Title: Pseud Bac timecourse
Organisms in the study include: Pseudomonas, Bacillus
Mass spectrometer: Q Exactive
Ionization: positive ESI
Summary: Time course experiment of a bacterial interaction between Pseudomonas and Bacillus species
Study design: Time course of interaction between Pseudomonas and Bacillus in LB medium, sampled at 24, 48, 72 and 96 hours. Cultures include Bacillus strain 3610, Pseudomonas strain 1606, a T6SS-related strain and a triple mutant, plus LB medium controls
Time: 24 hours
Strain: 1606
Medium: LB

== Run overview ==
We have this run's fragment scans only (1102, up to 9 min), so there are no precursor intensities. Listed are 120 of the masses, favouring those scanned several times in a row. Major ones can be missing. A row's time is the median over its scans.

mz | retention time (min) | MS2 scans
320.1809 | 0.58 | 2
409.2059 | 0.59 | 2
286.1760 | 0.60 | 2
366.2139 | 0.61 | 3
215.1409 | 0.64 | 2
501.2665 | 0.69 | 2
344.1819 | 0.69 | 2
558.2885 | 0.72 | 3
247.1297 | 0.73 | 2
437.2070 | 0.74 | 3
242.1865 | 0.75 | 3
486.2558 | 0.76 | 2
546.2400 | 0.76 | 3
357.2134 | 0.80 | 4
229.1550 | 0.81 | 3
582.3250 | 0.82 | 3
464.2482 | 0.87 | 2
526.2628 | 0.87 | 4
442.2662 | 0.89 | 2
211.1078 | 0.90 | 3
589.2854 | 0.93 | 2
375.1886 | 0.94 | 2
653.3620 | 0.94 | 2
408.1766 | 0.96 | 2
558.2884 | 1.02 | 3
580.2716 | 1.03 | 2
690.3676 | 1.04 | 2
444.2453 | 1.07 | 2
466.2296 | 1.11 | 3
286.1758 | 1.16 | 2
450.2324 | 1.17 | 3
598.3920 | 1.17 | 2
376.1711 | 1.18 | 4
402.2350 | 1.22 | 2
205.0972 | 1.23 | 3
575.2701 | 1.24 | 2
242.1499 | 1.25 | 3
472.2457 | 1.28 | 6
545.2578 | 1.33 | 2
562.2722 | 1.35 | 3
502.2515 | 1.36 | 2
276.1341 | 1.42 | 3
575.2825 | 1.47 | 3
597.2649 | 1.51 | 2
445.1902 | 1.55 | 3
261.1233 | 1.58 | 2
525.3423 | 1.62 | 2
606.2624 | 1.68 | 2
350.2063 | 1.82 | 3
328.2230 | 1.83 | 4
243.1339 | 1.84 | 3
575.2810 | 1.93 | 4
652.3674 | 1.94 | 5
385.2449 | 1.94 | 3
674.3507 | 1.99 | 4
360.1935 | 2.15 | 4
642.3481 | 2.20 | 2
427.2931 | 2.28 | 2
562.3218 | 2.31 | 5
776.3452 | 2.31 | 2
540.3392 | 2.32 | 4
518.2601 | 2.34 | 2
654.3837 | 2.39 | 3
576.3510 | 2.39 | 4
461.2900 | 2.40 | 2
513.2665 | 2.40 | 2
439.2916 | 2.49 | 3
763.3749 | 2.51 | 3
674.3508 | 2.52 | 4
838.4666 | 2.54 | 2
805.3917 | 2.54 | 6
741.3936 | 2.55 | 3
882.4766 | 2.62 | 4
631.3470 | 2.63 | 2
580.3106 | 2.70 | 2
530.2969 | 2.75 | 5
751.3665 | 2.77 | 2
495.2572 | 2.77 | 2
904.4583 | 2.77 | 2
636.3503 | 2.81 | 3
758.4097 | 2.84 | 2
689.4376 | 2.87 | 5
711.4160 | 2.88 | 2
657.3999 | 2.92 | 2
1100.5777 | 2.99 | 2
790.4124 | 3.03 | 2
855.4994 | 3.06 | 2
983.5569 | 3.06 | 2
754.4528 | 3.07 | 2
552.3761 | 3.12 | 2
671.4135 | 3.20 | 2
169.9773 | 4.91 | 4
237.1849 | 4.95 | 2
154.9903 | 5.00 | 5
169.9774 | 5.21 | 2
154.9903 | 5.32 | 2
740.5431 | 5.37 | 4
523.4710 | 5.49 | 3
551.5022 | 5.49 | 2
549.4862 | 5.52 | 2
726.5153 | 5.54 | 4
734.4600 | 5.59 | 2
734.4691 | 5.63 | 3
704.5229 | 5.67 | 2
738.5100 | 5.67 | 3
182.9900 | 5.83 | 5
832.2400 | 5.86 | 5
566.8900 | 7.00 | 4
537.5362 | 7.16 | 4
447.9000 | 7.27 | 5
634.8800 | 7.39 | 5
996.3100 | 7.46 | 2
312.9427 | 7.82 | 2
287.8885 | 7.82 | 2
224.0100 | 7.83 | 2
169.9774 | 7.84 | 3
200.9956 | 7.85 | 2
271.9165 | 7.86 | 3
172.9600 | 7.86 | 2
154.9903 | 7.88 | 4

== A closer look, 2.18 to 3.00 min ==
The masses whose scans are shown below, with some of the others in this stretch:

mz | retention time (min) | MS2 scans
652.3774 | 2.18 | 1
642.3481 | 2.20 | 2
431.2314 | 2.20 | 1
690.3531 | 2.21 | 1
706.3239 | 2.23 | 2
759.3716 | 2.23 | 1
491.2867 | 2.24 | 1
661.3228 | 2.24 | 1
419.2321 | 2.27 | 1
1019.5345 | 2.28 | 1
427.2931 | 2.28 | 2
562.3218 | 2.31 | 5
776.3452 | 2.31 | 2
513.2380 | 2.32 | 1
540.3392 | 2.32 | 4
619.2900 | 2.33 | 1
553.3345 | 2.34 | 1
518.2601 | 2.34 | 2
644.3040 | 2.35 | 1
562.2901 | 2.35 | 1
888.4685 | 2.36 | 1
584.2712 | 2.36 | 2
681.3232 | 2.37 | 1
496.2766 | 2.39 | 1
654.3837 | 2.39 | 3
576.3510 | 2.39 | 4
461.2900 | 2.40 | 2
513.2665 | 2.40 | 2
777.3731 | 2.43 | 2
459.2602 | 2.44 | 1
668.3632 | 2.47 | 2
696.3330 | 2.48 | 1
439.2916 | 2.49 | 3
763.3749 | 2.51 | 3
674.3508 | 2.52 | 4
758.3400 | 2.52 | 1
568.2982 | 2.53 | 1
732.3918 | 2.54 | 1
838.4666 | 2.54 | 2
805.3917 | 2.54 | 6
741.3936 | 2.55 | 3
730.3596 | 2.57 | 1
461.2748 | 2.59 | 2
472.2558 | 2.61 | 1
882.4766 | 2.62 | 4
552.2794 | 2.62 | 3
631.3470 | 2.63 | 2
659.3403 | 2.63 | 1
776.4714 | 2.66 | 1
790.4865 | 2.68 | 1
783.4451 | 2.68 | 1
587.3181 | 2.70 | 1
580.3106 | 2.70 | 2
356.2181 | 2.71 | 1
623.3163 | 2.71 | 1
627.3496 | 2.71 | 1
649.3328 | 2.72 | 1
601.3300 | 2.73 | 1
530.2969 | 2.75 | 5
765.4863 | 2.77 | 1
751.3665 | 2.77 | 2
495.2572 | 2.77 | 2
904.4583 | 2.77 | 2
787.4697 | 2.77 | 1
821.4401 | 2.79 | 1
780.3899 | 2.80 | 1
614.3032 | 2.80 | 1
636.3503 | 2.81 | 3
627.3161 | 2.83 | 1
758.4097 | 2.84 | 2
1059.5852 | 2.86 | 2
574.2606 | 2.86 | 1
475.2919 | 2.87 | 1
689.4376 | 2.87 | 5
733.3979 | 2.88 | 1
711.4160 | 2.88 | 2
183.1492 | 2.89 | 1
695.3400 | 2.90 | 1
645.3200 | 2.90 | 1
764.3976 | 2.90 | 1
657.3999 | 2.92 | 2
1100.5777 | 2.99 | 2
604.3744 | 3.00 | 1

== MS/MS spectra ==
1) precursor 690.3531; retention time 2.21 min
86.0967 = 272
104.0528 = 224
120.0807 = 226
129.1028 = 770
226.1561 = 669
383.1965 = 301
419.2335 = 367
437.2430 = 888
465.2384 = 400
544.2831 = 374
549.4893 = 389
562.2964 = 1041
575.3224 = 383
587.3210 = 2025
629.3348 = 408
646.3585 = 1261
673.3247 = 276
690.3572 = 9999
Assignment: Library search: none. No formula scored well. Fragments with one fitting formula: 129.1028 C6H13N2O+, 120.0807 C8H10N+, 86.0967 C5H12N+.

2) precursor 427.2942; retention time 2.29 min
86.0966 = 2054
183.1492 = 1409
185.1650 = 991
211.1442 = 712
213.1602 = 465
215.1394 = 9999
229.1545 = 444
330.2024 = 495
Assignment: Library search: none. Tentative formulas, best first: C26H39N2O3+, score 0.28. Fragments with one fitting formula: 86.0966 C5H12N+. Commonly read as 86.0966 (leucine or isoleucine immonium), though other structures fit.

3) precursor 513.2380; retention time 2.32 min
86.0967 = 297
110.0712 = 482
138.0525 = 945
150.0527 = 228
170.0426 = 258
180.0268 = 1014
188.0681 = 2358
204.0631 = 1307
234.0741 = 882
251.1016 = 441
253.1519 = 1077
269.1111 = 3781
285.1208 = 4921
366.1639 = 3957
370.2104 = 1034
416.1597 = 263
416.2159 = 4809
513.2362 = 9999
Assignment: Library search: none. No formula scored well. Fragments with one fitting formula: 110.0712 C5H8N3+, 86.0967 C5H12N+.

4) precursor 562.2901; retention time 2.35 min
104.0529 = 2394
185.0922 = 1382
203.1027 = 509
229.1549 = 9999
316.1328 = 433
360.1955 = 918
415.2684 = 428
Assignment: Ion C24H44N5O8S+, likely [M+H]+ of C24H43N5O8S; structure open.
Assigned peaks:
- 360.1955: C16H30N3O4S+
- 316.1328: C13H22N3O4S+
- 229.1549: C11H21N2O3+
- 203.1027: C8H15N2O4+
- 185.0922: C8H13N2O3+
- 104.0529: C4H10NS+

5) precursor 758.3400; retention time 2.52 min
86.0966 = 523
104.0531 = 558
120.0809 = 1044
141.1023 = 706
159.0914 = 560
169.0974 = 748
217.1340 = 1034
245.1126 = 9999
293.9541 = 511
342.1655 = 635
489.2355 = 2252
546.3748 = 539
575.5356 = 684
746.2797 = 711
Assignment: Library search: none. No formula scored well. Fragments with one fitting formula: 169.0974 C8H13N2O2+, 159.0914 C10H11N2+, 141.1023 C7H13N2O+, 120.0809 C8H10N+, 86.0966 C5H12N+.

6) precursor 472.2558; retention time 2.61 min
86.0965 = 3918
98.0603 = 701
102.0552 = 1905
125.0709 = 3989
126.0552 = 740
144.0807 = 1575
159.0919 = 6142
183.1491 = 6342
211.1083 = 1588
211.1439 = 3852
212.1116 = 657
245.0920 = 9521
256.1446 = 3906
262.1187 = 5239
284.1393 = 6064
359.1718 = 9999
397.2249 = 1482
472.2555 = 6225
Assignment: Ion C24H34N5O5+, likely [M+H]+ of C24H33N5O5; structure open. Class: Polypeptides.
Assigned peaks:
- 472.2555: C24H34N5O5+ (precursor)
- 359.1718: C18H23N4O4+
- 284.1393: C16H18N3O2+
- 262.1187: C13H16N3O3+
- 256.1446: C15H18N3O+
- 245.0920: C13H13N2O3+
- 211.1439: C11H19N2O2+
- 211.1083: C10H15N2O3+
- 183.1491: C10H19N2O+
- 159.0919: C10H11N2+
- 144.0807: C10H10N+
- 126.0552: C6H8NO2+
- 125.0709: C6H9N2O+
- 102.0552: C4H8NO2+
- 98.0603: C5H8NO+
- 86.0965: C5H12N+
Candidates for C24H33N5O5 [M+H]+, with the chance of each:
- 0.05 CC(C)CC(N)C(=O)N1CCCC1C(=O)NC(Cc1c[nH]c2ccccc12)C(=O)NCC(=O)O (in silico)
- 0.05 CCC(C)C(N)C(=O)N1CCCC1C(=O)NC(Cc1c[nH]c2ccccc12)C(=O)NCC(=O)O (in silico)
- 0.90 something else

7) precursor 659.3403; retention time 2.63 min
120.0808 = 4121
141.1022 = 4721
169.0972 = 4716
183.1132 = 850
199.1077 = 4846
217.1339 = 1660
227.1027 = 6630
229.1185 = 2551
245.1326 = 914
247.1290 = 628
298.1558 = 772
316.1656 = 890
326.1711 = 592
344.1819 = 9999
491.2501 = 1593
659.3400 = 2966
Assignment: Ion C32H47N6O9+, likely [M+H]+ of C32H46N6O9; structure open. Class: Carboxylic acids and derivatives.
Assigned peaks:
- 659.3400: C32H47N6O9+ (precursor)
- 491.2501: C24H35N4O7+
- 344.1819: C15H26N3O6+
- 326.1711: C15H24N3O5+
- 316.1656: C17H22N3O3+
- 298.1558: C17H20N3O2+
- 247.1290: C10H19N2O5+
- 245.1326: C19H17+
- 229.1185: C10H17N2O4+
- 227.1027: C10H15N2O4+
- 217.1339: C13H17N2O+
- 199.1077: C9H15N2O3+
- 183.1132: C9H15N2O2+
- 169.0972: C8H13N2O2+
- 141.1022: C7H13N2O+
- 120.0808: C8H10N+
Candidates for C32H46N6O9 [M+H]+, with the chance of each:
- 0.23 CC(N)C(=O)N1CCCC1C(=O)NC(Cc1ccccc1)C(=O)N1CCCC1C(=O)NC(CCC(=O)O)C(=O)NC(C(=O)O)C(C)C (in silico)
- 0.77 something else

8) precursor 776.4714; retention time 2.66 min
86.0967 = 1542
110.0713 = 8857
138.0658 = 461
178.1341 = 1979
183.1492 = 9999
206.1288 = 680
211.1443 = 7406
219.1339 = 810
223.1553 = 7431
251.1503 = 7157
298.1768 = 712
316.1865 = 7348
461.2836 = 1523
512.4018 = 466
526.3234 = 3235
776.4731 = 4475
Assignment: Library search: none. No formula scored well. Fragments with one fitting formula: 110.0713 C5H8N3+, 86.0967 C5H12N+. Commonly read as 110.0713 (histidine immonium), 86.0967 (leucine or isoleucine immonium), though other structures fit.

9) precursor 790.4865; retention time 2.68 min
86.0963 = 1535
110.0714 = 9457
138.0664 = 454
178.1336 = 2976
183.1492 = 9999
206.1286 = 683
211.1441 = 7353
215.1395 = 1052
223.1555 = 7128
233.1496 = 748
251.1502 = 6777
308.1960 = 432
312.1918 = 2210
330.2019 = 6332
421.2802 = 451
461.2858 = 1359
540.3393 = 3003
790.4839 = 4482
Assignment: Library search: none. No formula scored well. Fragments with one fitting formula: 110.0714 C5H8N3+, 86.0963 C5H12N+. Commonly read as 110.0714 (histidine immonium), 86.0963 (leucine or isoleucine immonium), though other structures fit.

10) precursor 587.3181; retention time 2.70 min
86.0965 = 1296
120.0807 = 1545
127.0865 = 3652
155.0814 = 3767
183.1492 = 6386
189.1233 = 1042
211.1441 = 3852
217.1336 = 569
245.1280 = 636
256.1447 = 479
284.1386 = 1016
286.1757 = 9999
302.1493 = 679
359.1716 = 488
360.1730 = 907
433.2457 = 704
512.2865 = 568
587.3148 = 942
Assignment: Ion C29H43N6O7+, likely [M+H]+ of C29H42N6O7; structure open. Class: Polypeptides.
Assigned peaks:
- 587.3148: C29H43N6O7+ (precursor)
- 512.2865: C27H38N5O5+
- 433.2457: C22H33N4O5+
- 359.1716: C18H23N4O4+
- 302.1493: C16H20N3O3+
- 286.1757: C13H24N3O4+
- 284.1386: C16H18N3O2+
- 256.1447: C15H18N3O+
- 245.1280: C14H17N2O2+
- 217.1336: C13H17N2O+
- 211.1441: C11H19N2O2+
- 189.1233: C8H17N2O3+
- 183.1492: C10H19N2O+
- 155.0814: C7H11N2O2+
- 127.0865: C6H11N2O+
- 120.0807: C8H10N+
- 86.0965: C5H12N+
Candidates for C29H42N6O7 [M+H]+, with the chance of each:
- 0.13 CC(C)CC(NC(=O)C1CCCN1C(=O)C(Cc1ccccc1)NC(=O)C1CCCN1C(=O)CN)C(=O)NCC(=O)O (in silico)
- 0.06 CCC(C)C(NC(=O)C1CCCN1C(=O)C(Cc1ccccc1)NC(=O)C1CCCN1C(=O)CN)C(=O)NCC(=O)O (in silico)
- 0.81 something else

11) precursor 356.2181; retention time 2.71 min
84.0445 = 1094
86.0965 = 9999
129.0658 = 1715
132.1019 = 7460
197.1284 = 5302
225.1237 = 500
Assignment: The ion is C17H30N3O5+.
Assigned peaks:
- 225.1237: C11H17N2O3+
- 197.1284: C10H17N2O2+
- 132.1019: C6H14NO2+
- 129.0658: C5H9N2O2+
- 86.0965: C5H12N+
- 84.0445: C4H6NO+

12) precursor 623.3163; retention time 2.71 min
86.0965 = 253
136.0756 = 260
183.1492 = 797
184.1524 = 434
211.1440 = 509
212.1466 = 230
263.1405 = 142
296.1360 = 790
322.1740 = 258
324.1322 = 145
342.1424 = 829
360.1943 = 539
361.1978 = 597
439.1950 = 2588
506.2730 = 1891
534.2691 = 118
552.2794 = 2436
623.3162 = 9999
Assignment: Ion C30H44N6NaO7+, likely [M+Na]+ of C30H44N6O7; structure open. Another ion of the same compound would help confirm this.
Assigned peaks:
- 623.3162: C30H44N6NaO7+ (precursor)
- 552.2794: C27H39N5NaO6+
- 506.2730: C26H37N5NaO4+
- 360.1943: C22H27NNaO2+
- 342.1424: C16H21N3NaO4+
- 324.1322: C16H19N3NaO3+
- 322.1740: C14H25N3NaO4+
- 263.1405: C17H20NaO+
- 211.1440: C11H19N2O2+
- 184.1524: C6H19N5Na+
- 183.1492: C10H19N2O+
- 136.0756: C8H10NO+
- 86.0965: C5H12N+

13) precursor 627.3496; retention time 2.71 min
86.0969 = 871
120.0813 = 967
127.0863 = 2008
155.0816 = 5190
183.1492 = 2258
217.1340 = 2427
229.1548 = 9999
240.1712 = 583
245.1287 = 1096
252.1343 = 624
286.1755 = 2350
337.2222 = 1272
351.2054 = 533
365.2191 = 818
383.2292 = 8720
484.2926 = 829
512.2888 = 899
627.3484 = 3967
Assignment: [M+H]+ of C32H46N6O7; probably Isoleucine, L-prolyl-phenylalanyl-prolylglycyl-prolyl-, CCC(C)C(NC(=O)C1CCCN1C(=O)CNC(=O)C1CCCN1C(=O)C(Cc1ccccc1)NC(=O)C1CCCN1)C(=O)O or a near isomer. Class: Polypeptides.
Assigned peaks:
- 627.3484: C32H47N6O7+ (precursor)
- 484.2926: C26H38N5O4+
- 383.2292: C18H31N4O5+
- 365.2191: C18H29N4O4+
- 286.1755: C13H24N3O4+
- 252.1343: C12H18N3O3+
- 245.1287: C14H17N2O2+
- 240.1712: C12H22N3O2+
- 229.1548: C11H21N2O3+
- 217.1340: C13H17N2O+
- 183.1492: C10H19N2O+
- 155.0816: C7H11N2O2+
- 127.0863: C6H11N2O+
- 120.0813: C8H10N+
- 86.0969: C5H12N+

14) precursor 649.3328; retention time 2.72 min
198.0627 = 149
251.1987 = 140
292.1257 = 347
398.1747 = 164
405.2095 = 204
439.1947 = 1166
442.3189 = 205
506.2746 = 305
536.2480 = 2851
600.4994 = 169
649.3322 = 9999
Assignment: Comes out with scan 13, and the two masses fit one molecule, C32H46N6O7, as [M+H]+ there and [M+Na]+ here. Tentatively Isoleucine, L-prolyl-phenylalanyl-prolylglycyl-prolyl-, CCC(C)C(NC(=O)C1CCCN1C(=O)CNC(=O)C1CCCN1C(=O)C(Cc1ccccc1)NC(=O)C1CCCN1)C(=O)O or a related isomer (C32H46N6O7, [M+Na]+). Class: Polypeptides.
Assigned peaks:
- 649.3322: C32H46N6NaO7+ (precursor)
- 536.2480: C26H35N5NaO6+
- 198.0627: C6H8N5O3+

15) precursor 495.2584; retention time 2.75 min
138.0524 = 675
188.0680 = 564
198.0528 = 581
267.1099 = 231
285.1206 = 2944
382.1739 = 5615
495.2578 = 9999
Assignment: Ion C25H36N4NaO5+, likely [M+Na]+ of C25H36N4O5; structure open. Class: Polypeptides.
Assigned peaks:
- 495.2578: C25H36N4NaO5+ (precursor)
- 382.1739: C19H25N3NaO4+
- 285.1206: C14H18N2NaO3+
- 198.0528: C10H9NNaO2+
- 188.0680: C9H11NNaO2+
- 138.0524: C5H9NNaO2+
Candidates for C25H36N4O5 [M+Na]+, with the chance of each:
- 0.17 CCC(C)C(NC(=O)C1CCCN1C(=O)C(Cc1ccccc1)NC(=O)C1CCCN1)C(=O)O (in silico)
- 0.05 CC(C)CC(NC(=O)C1CCCN1C(=O)C(Cc1ccccc1)NC(=O)C1CCCN1)C(=O)O (in silico)
- 0.78 something else

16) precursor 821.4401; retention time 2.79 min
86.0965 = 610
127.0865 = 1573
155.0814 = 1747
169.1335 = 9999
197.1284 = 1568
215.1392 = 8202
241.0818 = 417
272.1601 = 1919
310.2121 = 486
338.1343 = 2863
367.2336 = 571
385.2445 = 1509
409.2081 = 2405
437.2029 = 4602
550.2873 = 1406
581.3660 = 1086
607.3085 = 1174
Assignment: Ion C38H61N8O12+, likely [M+H]+ of C38H60N8O12; structure open.
Assigned peaks:
- 607.3085: C28H43N6O9+
- 338.1343: C15H20N3O6+
- 310.2121: C16H28N3O3+
- 272.1601: C12H22N3O4+
- 241.0818: C10H13N2O5+
- 215.1392: C10H19N2O3+
- 197.1284: C10H17N2O2+
- 169.1335: C9H17N2O+
- 155.0814: C7H11N2O2+
- 127.0865: C6H11N2O+
- 86.0965: C5H12N+
Candidates for C38H60N8O12 [M+H]+, with the chance of each:
- 0.20 CC(C)CC(NC(=O)C(NC(=O)C1CCCN1C(=O)C(CCC(=O)O)NC(=O)C1CCC(=O)N1)C(C)C)C(=O)NCC(=O)N1CCCC1C(=O)NC(C(=O)O)C(C)C (in silico)
- 0.80 something else

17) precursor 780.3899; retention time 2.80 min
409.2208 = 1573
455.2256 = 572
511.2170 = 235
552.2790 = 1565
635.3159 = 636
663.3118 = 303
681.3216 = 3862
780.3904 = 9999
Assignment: Ion C37H55N7NaO10+, likely [M+Na]+ of C37H55N7O10; structure open. Class: Carboxylic acids and derivatives.
Assigned peaks:
- 780.3904: C37H55N7NaO10+ (precursor)
- 681.3216: C32H46N6NaO9+
- 635.3159: C31H44N6NaO7+
Candidates for C37H55N7O10 [M+Na]+, with the chance of each:
- 0.21 CC(NC(=O)C(N)C(C)C)C(=O)N1CCCC1C(=O)NC(Cc1ccccc1)C(=O)N1CCCC1C(=O)NC(CCC(=O)O)C(=O)NC(C(=O)O)C(C)C (in silico)
- 0.79 something else

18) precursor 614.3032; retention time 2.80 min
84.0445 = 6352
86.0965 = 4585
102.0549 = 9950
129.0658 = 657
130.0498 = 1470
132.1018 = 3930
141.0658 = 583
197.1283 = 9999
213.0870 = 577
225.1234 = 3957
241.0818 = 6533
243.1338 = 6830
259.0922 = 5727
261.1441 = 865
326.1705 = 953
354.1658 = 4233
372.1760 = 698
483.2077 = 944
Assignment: Ion C27H44N5O11+, likely [M+H]+ of C27H43N5O11; structure open. Class: Polypeptides.
Assigned peaks:
- 483.2077: C21H31N4O9+
- 372.1760: C16H26N3O7+
- 354.1658: C16H24N3O6+
- 326.1705: C15H24N3O5+
- 261.1441: C11H21N2O5+
- 259.0922: C10H15N2O6+
- 243.1338: C11H19N2O4+
- 241.0818: C10H13N2O5+
- 225.1234: C11H17N2O3+
- 213.0870: C9H13N2O4+
- 197.1283: C10H17N2O2+
- 141.0658: C6H9N2O2+
- 132.1018: C6H14NO2+
- 130.0498: C5H8NO3+
- 129.0658: C5H9N2O2+
- 102.0549: C4H8NO2+
- 86.0965: C5H12N+
- 84.0445: C4H6NO+
Candidates for C27H43N5O11 [M+H]+, with the chance of each:
- 0.11 CC(C)CC(NC(=O)C(CCC(=O)O)NC(=O)C(CCC(=O)O)NC(=O)C(CC(C)C)NC(=O)C1CCC(=O)N1)C(=O)O (in silico)
- 0.05 CCC(C)C(NC(=O)C(CCC(=O)O)NC(=O)C(CCC(=O)O)NC(=O)C(NC(=O)C1CCC(=O)N1)C(C)CC)C(=O)O (in silico)
- 0.84 something else

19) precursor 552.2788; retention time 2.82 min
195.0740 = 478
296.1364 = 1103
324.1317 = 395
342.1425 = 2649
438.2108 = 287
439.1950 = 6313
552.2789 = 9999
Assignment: Ion C27H39N5NaO6+, likely [M+Na]+ of C27H39N5O6; structure open. Class: Polypeptides.
Assigned peaks:
- 552.2789: C27H39N5NaO6+ (precursor)
- 439.1950: C21H28N4NaO5+
- 438.2108: C21H29N5NaO4+
- 342.1425: C16H21N3NaO4+
- 195.0740: C7H12N2NaO3+
Candidates for C27H39N5O6 [M+Na]+, with the chance of each:
- 0.48 CCC(C)C(NC(=O)C1CCCN1C(=O)C(Cc1ccccc1)NC(=O)C1CCCN1C(=O)CN)C(=O)O
- 0.11 CC(C)CC(NC(=O)C1CCCN1C(=O)C(Cc1ccccc1)NC(=O)C1CCCN1C(=O)CN)C(=O)O
- 0.41 something else

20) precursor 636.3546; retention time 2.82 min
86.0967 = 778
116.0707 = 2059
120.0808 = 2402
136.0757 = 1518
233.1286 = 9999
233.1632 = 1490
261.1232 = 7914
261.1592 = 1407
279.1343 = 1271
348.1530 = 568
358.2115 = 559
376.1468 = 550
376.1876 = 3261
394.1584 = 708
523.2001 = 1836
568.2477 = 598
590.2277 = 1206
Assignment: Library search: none. No formula scored well. Fragments with one fitting formula: 136.0757 C8H10NO+, 120.0808 C8H10N+, 116.0707 C5H10NO2+, 86.0967 C5H12N+. Commonly read as 136.0757 (tyrosine immonium), 120.0808 (phenylalanine immonium), though other structures fit.

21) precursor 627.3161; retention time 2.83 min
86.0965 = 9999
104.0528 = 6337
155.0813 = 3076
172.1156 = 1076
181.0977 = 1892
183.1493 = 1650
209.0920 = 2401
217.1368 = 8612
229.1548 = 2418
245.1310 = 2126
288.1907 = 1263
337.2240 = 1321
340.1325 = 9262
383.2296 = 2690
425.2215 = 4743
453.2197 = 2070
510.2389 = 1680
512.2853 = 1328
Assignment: Ion C28H47N6O8S+, likely [M+H]+ of C28H46N6O8S; structure open. Class: Polypeptides.
Assigned peaks:
- 512.2853: C27H38N5O5+
- 510.2389: C23H36N5O6S+
- 453.2197: C26H33N2O3S+
- 383.2296: C18H31N4O5+
- 337.2240: C17H29N4O3+
- 245.1310: C11H21N2O2S+
- 229.1548: C11H21N2O3+
- 217.1368: C10H21N2OS+
- 209.0920: C10H13N2O3+
- 183.1493: C10H19N2O+
- 181.0977: C9H13N2O2+
- 172.1156: C9H18NS+
- 155.0813: C7H11N2O2+
- 104.0528: C4H10NS+
- 86.0965: C5H12N+
Candidates for C28H46N6O8S [M+H]+, with the chance of each:
- 0.18 CCC(C)C(NC(=O)C(CCSC)NC(=O)C1CCCN1C(=O)C1CCC(=O)N1)C(=O)NCC(=O)NC(C(=O)O)C(C)C (in silico)
- 0.82 something else

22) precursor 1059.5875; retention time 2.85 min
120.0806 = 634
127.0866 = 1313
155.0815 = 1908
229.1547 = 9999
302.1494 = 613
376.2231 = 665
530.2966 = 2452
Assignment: The ion is C54H79N10O12+. Class: Polypeptides.
Assigned peaks:
- 302.1494: C16H20N3O3+
- 229.1547: C11H21N2O3+
- 155.0815: C7H11N2O2+
- 127.0866: C6H11N2O+
- 120.0806: C8H10N+

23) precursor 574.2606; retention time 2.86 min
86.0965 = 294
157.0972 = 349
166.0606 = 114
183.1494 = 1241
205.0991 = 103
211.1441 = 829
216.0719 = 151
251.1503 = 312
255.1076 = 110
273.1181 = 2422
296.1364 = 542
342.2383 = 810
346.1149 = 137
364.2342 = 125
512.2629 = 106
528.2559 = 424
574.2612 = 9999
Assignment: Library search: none. No formula scored well. Mass differences fit CH2O2 to 528.2559. Fragments with one fitting formula: 157.0972 C7H13N2O2+, 86.0965 C5H12N+.

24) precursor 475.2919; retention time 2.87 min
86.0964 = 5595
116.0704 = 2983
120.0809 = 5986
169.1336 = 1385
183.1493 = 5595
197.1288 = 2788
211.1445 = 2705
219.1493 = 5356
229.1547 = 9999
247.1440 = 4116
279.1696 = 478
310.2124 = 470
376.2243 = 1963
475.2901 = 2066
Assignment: Ion C25H39N4O5+, likely [M+H]+ of C25H38N4O5; structure open. Class: Polypeptides.
Assigned peaks:
- 475.2901: C25H39N4O5+ (precursor)
- 310.2124: C16H28N3O3+
- 279.1696: C15H23N2O3+
- 247.1440: C14H19N2O2+
- 229.1547: C11H21N2O3+
- 219.1493: C13H19N2O+
- 211.1445: C11H19N2O2+
- 197.1288: C10H17N2O2+
- 183.1493: C10H19N2O+
- 169.1336: C9H17N2O+
- 120.0809: C8H10N+
- 116.0704: C5H10NO2+
- 86.0964: C5H12N+

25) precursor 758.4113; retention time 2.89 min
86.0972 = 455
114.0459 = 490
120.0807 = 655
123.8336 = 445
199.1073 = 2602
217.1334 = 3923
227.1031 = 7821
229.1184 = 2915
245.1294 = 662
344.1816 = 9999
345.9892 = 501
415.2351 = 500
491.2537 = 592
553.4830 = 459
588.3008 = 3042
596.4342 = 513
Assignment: Appears at about the same time as scan 17, and together they fit one molecule, C37H55N7O10, as [M+Na]+ there and [M+H]+ here. So this ion is probably C37H56N7O10+.
Assigned peaks:
- 491.2537: C29H35N2O5+
- 415.2351: C22H31N4O4+
- 344.1816: C15H26N3O6+
- 245.1294: C14H17N2O2+
- 229.1184: C10H17N2O4+
- 217.1334: C13H17N2O+
- 199.1073: C9H15N2O3+
- 120.0807: C8H10N+
- 86.0972: C5H12N+
Candidates for C37H55N7O10 [M+H]+, with the chance of each:
- 0.15 CC(NC(=O)C(N)C(C)C)C(=O)N1CCCC1C(=O)NC(Cc1ccccc1)C(=O)N1CCCC1C(=O)NC(CCC(=O)O)C(=O)NC(C(=O)O)C(C)C (in silico)
- 0.85 something else

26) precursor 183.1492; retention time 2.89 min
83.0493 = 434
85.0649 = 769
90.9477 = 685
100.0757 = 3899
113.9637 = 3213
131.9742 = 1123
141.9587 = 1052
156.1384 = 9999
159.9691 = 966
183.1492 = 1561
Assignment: Ion C10H19N2O+, likely [M+H]+ of C10H18N2O; structure open.
Assigned peaks:
- 183.1492: C10H19N2O+ (precursor)
- 156.1384: C9H18NO+
- 100.0757: C5H10NO+
- 85.0649: C5H9O+
- 83.0493: C5H7O+

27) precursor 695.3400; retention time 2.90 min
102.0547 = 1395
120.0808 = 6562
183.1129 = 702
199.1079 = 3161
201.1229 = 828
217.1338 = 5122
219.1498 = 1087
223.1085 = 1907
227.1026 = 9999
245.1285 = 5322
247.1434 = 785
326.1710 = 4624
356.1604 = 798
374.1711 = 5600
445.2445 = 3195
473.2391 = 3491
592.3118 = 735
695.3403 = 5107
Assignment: Ion C35H47N6O9+, likely [M+H]+ of C35H46N6O9; structure open. Class: Polypeptides.
Assigned peaks:
- 695.3403: C35H47N6O9+ (precursor)
- 592.3118: C32H42N5O6+
- 473.2391: C24H33N4O6+
- 374.1711: C19H24N3O5+
- 356.1604: C19H22N3O4+
- 326.1710: C15H24N3O5+
- 247.1434: C14H19N2O2+
- 245.1285: C14H17N2O2+
- 227.1026: C10H15N2O4+
- 223.1085: C11H15N2O3+
- 219.1498: C13H19N2O+
- 217.1338: C13H17N2O+
- 201.1229: C9H17N2O3+
- 199.1079: C9H15N2O3+
- 183.1129: C9H15N2O2+
- 120.0808: C8H10N+
- 102.0547: C4H8NO2+
Candidates for C35H46N6O9 [M+H]+, with the chance of each:
- 0.21 CC(C)C(NC(=O)C(CCC(=O)O)NC(=O)C1CCCN1C(=O)C(N)Cc1ccccc1)C(=O)NC(Cc1ccccc1)C(=O)NCC(=O)O (in silico)
- 0.79 something else

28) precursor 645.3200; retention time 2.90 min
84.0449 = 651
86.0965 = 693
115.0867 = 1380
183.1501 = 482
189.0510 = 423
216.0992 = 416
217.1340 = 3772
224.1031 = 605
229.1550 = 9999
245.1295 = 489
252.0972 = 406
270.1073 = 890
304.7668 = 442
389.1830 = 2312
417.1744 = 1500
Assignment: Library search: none. No formula scored well. Fragments with one fitting formula: 115.0867 C5H11N2O+, 86.0965 C5H12N+, 84.0449 C4H6NO+.

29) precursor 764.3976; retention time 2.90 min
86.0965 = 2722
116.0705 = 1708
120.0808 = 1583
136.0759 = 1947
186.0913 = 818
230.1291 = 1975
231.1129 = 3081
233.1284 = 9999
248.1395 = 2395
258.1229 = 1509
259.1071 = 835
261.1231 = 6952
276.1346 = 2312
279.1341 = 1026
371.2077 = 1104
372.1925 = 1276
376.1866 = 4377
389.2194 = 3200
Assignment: Ion C39H54N7O9+, likely [M+H]+ of C39H53N7O9; structure open. Class: Polypeptides.
Assigned peaks:
- 389.2194: C20H29N4O4+
- 279.1341: C14H19N2O4+
- 276.1346: C14H18N3O3+
- 261.1231: C14H17N2O3+
- 259.1071: C14H15N2O3+
- 258.1229: C14H16N3O2+
- 248.1395: C13H18N3O2+
- 233.1284: C13H17N2O2+
- 231.1129: C13H15N2O2+
- 230.1291: C13H16N3O+
- 186.0913: C12H12NO+
- 136.0759: C8H10NO+
- 120.0808: C8H10N+
- 116.0705: C5H10NO2+
- 86.0965: C5H12N+

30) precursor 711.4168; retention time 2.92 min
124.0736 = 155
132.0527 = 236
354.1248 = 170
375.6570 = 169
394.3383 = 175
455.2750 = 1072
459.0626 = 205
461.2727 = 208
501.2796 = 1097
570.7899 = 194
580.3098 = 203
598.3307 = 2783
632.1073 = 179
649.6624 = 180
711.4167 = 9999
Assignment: Ion C34H56N8NaO7+, likely [M+Na]+ of C34H56N8O7; structure open. A better scan would help confirm this.
Assigned peaks:
- 711.4167: C34H56N8NaO7+ (precursor)
- 598.3307: C28H45N7NaO6+
- 580.3098: C29H43N5NaO6+
- 394.3383: C18H44N5O4+
- 132.0527: C5H7N3Na+
- 124.0736: C5H11NNaO+
Candidates for C34H56N8O7 [M+Na]+, with the chance of each:
- 0.22 CC(C)CC(NC(=O)C1CCCN1C(=O)C(CC(C)C)NC(=O)C1CCCN1C(=O)C(CC(C)C)NC(=O)C(N)Cc1cnc[nH]1)C(=O)O
- 0.78 something else

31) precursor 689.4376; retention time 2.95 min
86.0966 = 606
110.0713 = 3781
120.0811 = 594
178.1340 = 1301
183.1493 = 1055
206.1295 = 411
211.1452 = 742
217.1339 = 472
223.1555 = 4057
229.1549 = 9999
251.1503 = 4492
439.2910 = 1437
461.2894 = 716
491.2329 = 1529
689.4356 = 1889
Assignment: Tentatively CC(C)CC(NC(=O)C1CCCN1C(=O)C(CC(C)C)NC(=O)C1CCCN1C(=O)C(CC(C)C)NC(=O)C(N)Cc1cnc[nH]1)C(=O)O or a related isomer (C34H56N8O7, [M+H]+).
Assigned peaks:
- 689.4356: C34H57N8O7+ (precursor)
- 461.2894: C27H41O6+
- 439.2910: C22H39N4O5+
- 251.1503: C12H19N4O2+
- 229.1549: C11H21N2O3+
- 223.1555: C11H19N4O+
- 217.1339: C13H17N2O+
- 206.1295: C11H16N3O+
- 183.1493: C10H19N2O+
- 178.1340: C10H16N3+
- 120.0811: C8H10N+
- 110.0713: C5H8N3+
- 86.0966: C5H12N+
Candidates for C34H56N8O7 [M+H]+, with the chance of each:
- 0.31 CC(C)CC(NC(=O)C1CCCN1C(=O)C(CC(C)C)NC(=O)C1CCCN1C(=O)C(CC(C)C)NC(=O)C(N)Cc1cnc[nH]1)C(=O)O
- 0.04 CC(C)CC(N)C(=O)NC(Cc1cnc[nH]1)C(=O)NC(CC(C)C)C(=O)N1CCCC1C(=O)NC(CC(C)C)C(=O)N1CCCC1C(=O)O
- 0.65 something else

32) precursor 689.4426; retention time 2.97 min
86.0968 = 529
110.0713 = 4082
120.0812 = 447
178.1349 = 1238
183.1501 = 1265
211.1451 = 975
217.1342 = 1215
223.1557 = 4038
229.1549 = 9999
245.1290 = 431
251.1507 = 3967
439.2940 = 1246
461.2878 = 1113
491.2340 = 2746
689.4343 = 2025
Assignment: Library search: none. No formula scored well. Fragments with one fitting formula: 110.0713 C5H8N3+, 86.0968 C5H12N+. Commonly read as 110.0713 (histidine immonium), though other structures fit.

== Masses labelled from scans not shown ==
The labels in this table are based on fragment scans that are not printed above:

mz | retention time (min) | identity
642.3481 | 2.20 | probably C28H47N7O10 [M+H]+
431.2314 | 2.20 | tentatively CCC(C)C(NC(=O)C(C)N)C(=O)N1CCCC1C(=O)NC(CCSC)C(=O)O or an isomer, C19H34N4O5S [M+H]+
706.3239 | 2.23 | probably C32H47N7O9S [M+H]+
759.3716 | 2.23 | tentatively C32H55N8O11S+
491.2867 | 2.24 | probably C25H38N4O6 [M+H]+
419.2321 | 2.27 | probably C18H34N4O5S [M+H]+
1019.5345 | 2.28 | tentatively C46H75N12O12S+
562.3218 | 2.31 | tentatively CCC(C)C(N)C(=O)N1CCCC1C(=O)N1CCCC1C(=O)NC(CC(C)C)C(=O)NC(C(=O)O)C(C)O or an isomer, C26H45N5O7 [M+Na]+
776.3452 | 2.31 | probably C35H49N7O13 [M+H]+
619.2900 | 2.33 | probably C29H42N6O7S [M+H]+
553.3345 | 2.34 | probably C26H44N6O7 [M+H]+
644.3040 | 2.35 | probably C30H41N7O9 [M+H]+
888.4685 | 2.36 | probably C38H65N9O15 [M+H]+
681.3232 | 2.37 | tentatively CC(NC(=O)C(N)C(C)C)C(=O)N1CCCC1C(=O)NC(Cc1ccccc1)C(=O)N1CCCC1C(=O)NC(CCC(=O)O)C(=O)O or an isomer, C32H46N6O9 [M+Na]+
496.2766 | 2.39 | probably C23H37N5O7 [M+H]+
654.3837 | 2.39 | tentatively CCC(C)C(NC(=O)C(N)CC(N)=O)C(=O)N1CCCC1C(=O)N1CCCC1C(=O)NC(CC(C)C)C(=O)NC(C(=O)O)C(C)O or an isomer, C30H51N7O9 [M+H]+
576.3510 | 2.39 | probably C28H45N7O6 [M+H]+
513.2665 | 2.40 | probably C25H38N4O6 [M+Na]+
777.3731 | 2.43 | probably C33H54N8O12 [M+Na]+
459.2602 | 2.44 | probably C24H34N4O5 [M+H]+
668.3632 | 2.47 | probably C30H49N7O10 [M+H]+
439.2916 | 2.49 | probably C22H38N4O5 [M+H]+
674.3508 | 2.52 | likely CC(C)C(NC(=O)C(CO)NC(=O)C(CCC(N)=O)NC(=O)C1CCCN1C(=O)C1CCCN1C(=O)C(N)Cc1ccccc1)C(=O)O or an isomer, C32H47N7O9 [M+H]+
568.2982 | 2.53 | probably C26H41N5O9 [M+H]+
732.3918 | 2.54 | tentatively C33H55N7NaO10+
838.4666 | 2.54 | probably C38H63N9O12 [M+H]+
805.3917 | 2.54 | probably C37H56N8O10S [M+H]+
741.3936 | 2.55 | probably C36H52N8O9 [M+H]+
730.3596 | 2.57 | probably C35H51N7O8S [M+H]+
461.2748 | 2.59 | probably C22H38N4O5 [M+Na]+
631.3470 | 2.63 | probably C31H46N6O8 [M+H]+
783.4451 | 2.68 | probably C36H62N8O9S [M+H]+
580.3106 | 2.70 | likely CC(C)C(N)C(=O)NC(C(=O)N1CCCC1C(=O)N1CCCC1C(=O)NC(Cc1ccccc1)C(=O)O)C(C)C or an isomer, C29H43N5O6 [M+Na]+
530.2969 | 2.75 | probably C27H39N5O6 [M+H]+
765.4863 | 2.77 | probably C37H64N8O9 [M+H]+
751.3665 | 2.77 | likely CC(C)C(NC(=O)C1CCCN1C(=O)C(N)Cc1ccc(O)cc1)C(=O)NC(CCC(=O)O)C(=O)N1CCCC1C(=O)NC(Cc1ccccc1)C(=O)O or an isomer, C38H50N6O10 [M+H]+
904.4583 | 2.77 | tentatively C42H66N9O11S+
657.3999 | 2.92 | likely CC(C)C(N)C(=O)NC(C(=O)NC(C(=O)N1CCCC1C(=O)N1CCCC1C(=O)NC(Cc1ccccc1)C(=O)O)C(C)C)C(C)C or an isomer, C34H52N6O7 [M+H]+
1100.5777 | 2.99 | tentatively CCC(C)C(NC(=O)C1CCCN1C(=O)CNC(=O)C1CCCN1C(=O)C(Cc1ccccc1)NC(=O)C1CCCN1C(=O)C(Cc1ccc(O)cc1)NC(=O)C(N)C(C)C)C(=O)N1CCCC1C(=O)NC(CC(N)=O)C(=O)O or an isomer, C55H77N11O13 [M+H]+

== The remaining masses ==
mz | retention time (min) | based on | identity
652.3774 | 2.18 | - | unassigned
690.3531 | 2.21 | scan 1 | unassigned
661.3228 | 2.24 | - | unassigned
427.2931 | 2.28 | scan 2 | unassigned
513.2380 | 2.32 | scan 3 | unassigned
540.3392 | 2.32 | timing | probably [M+H]+ of the molecule that gives 562.3218 (C26H45N5O7)
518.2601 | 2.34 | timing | probably [M+Na]+ of the molecule that gives 496.2766 (C23H37N5O7)
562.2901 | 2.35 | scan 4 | probably C24H43N5O8S [M+H]+
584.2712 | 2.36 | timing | probably [M+Na]+ of the molecule that gives 562.2901 (C24H43N5O8S)
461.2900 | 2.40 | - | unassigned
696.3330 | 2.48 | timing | probably [M+Na]+ of the molecule that gives 674.3508 (C32H47N7O9)
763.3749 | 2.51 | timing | probably [M+Na]+ of the molecule that gives 741.3936 (C36H52N8O9)
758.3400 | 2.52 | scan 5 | unassigned
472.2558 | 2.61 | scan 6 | probably C24H33N5O5 [M+H]+
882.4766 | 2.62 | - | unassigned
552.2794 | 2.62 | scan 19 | probably C27H39N5O6 [M+Na]+
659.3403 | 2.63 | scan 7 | probably C32H46N6O9 [M+H]+
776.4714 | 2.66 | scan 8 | unassigned
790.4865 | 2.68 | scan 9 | unassigned
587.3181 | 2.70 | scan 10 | probably C29H42N6O7 [M+H]+
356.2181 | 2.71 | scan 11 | C17H30N3O5+
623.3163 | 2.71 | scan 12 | probably C30H44N6O7 [M+Na]+
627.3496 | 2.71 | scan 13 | likely Isoleucine, L-prolyl-phenylalanyl-prolylglycyl-prolyl- or an isomer, C32H46N6O7 [M+H]+
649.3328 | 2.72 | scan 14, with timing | probably [M+Na]+ of the molecule that gives 627.3496 (C32H46N6O7)
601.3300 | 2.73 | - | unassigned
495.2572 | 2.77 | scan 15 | probably C25H36N4O5 [M+Na]+
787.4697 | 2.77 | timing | probably [M+Na]+ of the molecule that gives 765.4863 (C37H64N8O9)
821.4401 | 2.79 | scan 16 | probably C38H60N8O12 [M+H]+
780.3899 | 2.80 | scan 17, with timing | probably [M+Na]+ of the molecule that gives 758.4097 (C37H55N7O10)
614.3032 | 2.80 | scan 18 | probably C27H43N5O11 [M+H]+
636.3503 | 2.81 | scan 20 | unassigned
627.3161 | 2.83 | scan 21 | probably C28H46N6O8S [M+H]+
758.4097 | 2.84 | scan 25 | probably C37H55N7O10 [M+H]+
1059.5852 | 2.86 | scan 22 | C54H79N10O12+
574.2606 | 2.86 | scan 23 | unassigned
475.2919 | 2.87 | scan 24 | probably C25H38N4O5 [M+H]+
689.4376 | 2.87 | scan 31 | tentatively CC(C)CC(NC(=O)C1CCCN1C(=O)C(CC(C)C)NC(=O)C1CCCN1C(=O)C(CC(C)C)NC(=O)C(N)Cc1cnc[nH]1)C(=O)O or an isomer, C34H56N8O7 [M+H]+
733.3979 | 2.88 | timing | probably [M+2Na-H]+ of the molecule that gives 711.4160 (C34H56N8O7)
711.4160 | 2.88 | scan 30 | probably C34H56N8O7 [M+Na]+
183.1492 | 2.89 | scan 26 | probably C10H18N2O [M+H]+
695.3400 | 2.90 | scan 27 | probably C35H46N6O9 [M+H]+
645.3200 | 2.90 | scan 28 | unassigned
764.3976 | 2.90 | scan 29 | probably C39H53N7O9 [M+H]+
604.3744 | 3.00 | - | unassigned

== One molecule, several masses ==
- At 2.31 min, 2 masses probably come from one molecule, tentatively CCC(C)C(N)C(=O)N1CCCC1C(=O)N1CCCC1C(=O)NC(CC(C)C)C(=O)NC(C(=O)O)C(C)O or an isomer (C26H45N5O7): 562.3218 [M+Na]+ and 540.3392 [M+H]+.
- At 2.35 min, 2 masses probably come from one molecule, C24H43N5O8S: 562.2901 [M+H]+ and 584.2712 [M+Na]+.
- At 2.39 min, 2 masses probably come from one molecule, C23H37N5O7: 496.2766 [M+H]+ and 518.2601 [M+Na]+.
- At 2.52 min, 2 masses probably come from one molecule, likely CC(C)C(NC(=O)C(CO)NC(=O)C(CCC(N)=O)NC(=O)C1CCCN1C(=O)C1CCCN1C(=O)C(N)Cc1ccccc1)C(=O)O or an isomer (C32H47N7O9): 674.3508 [M+H]+ and 696.3330 [M+Na]+.
- At 2.55 min, 2 masses probably come from one molecule, C36H52N8O9: 741.3936 [M+H]+ and 763.3749 [M+Na]+.
- At 2.71 min, 2 masses probably come from one molecule, likely Isoleucine, L-prolyl-phenylalanyl-prolylglycyl-prolyl- or an isomer (C32H46N6O7): 627.3496 [M+H]+ and 649.3328 [M+Na]+.
- At 2.77 min, 2 masses probably come from one molecule, C37H64N8O9: 765.4863 [M+H]+ and 787.4697 [M+Na]+.
- At 2.84 min, 2 masses probably come from one molecule, C37H55N7O10: 758.4097 [M+H]+ and 780.3899 [M+Na]+.
- At 2.88 min, 2 masses probably come from one molecule, C34H56N8O7: 711.4160 [M+Na]+ and 733.3979 [M+2Na-H]+.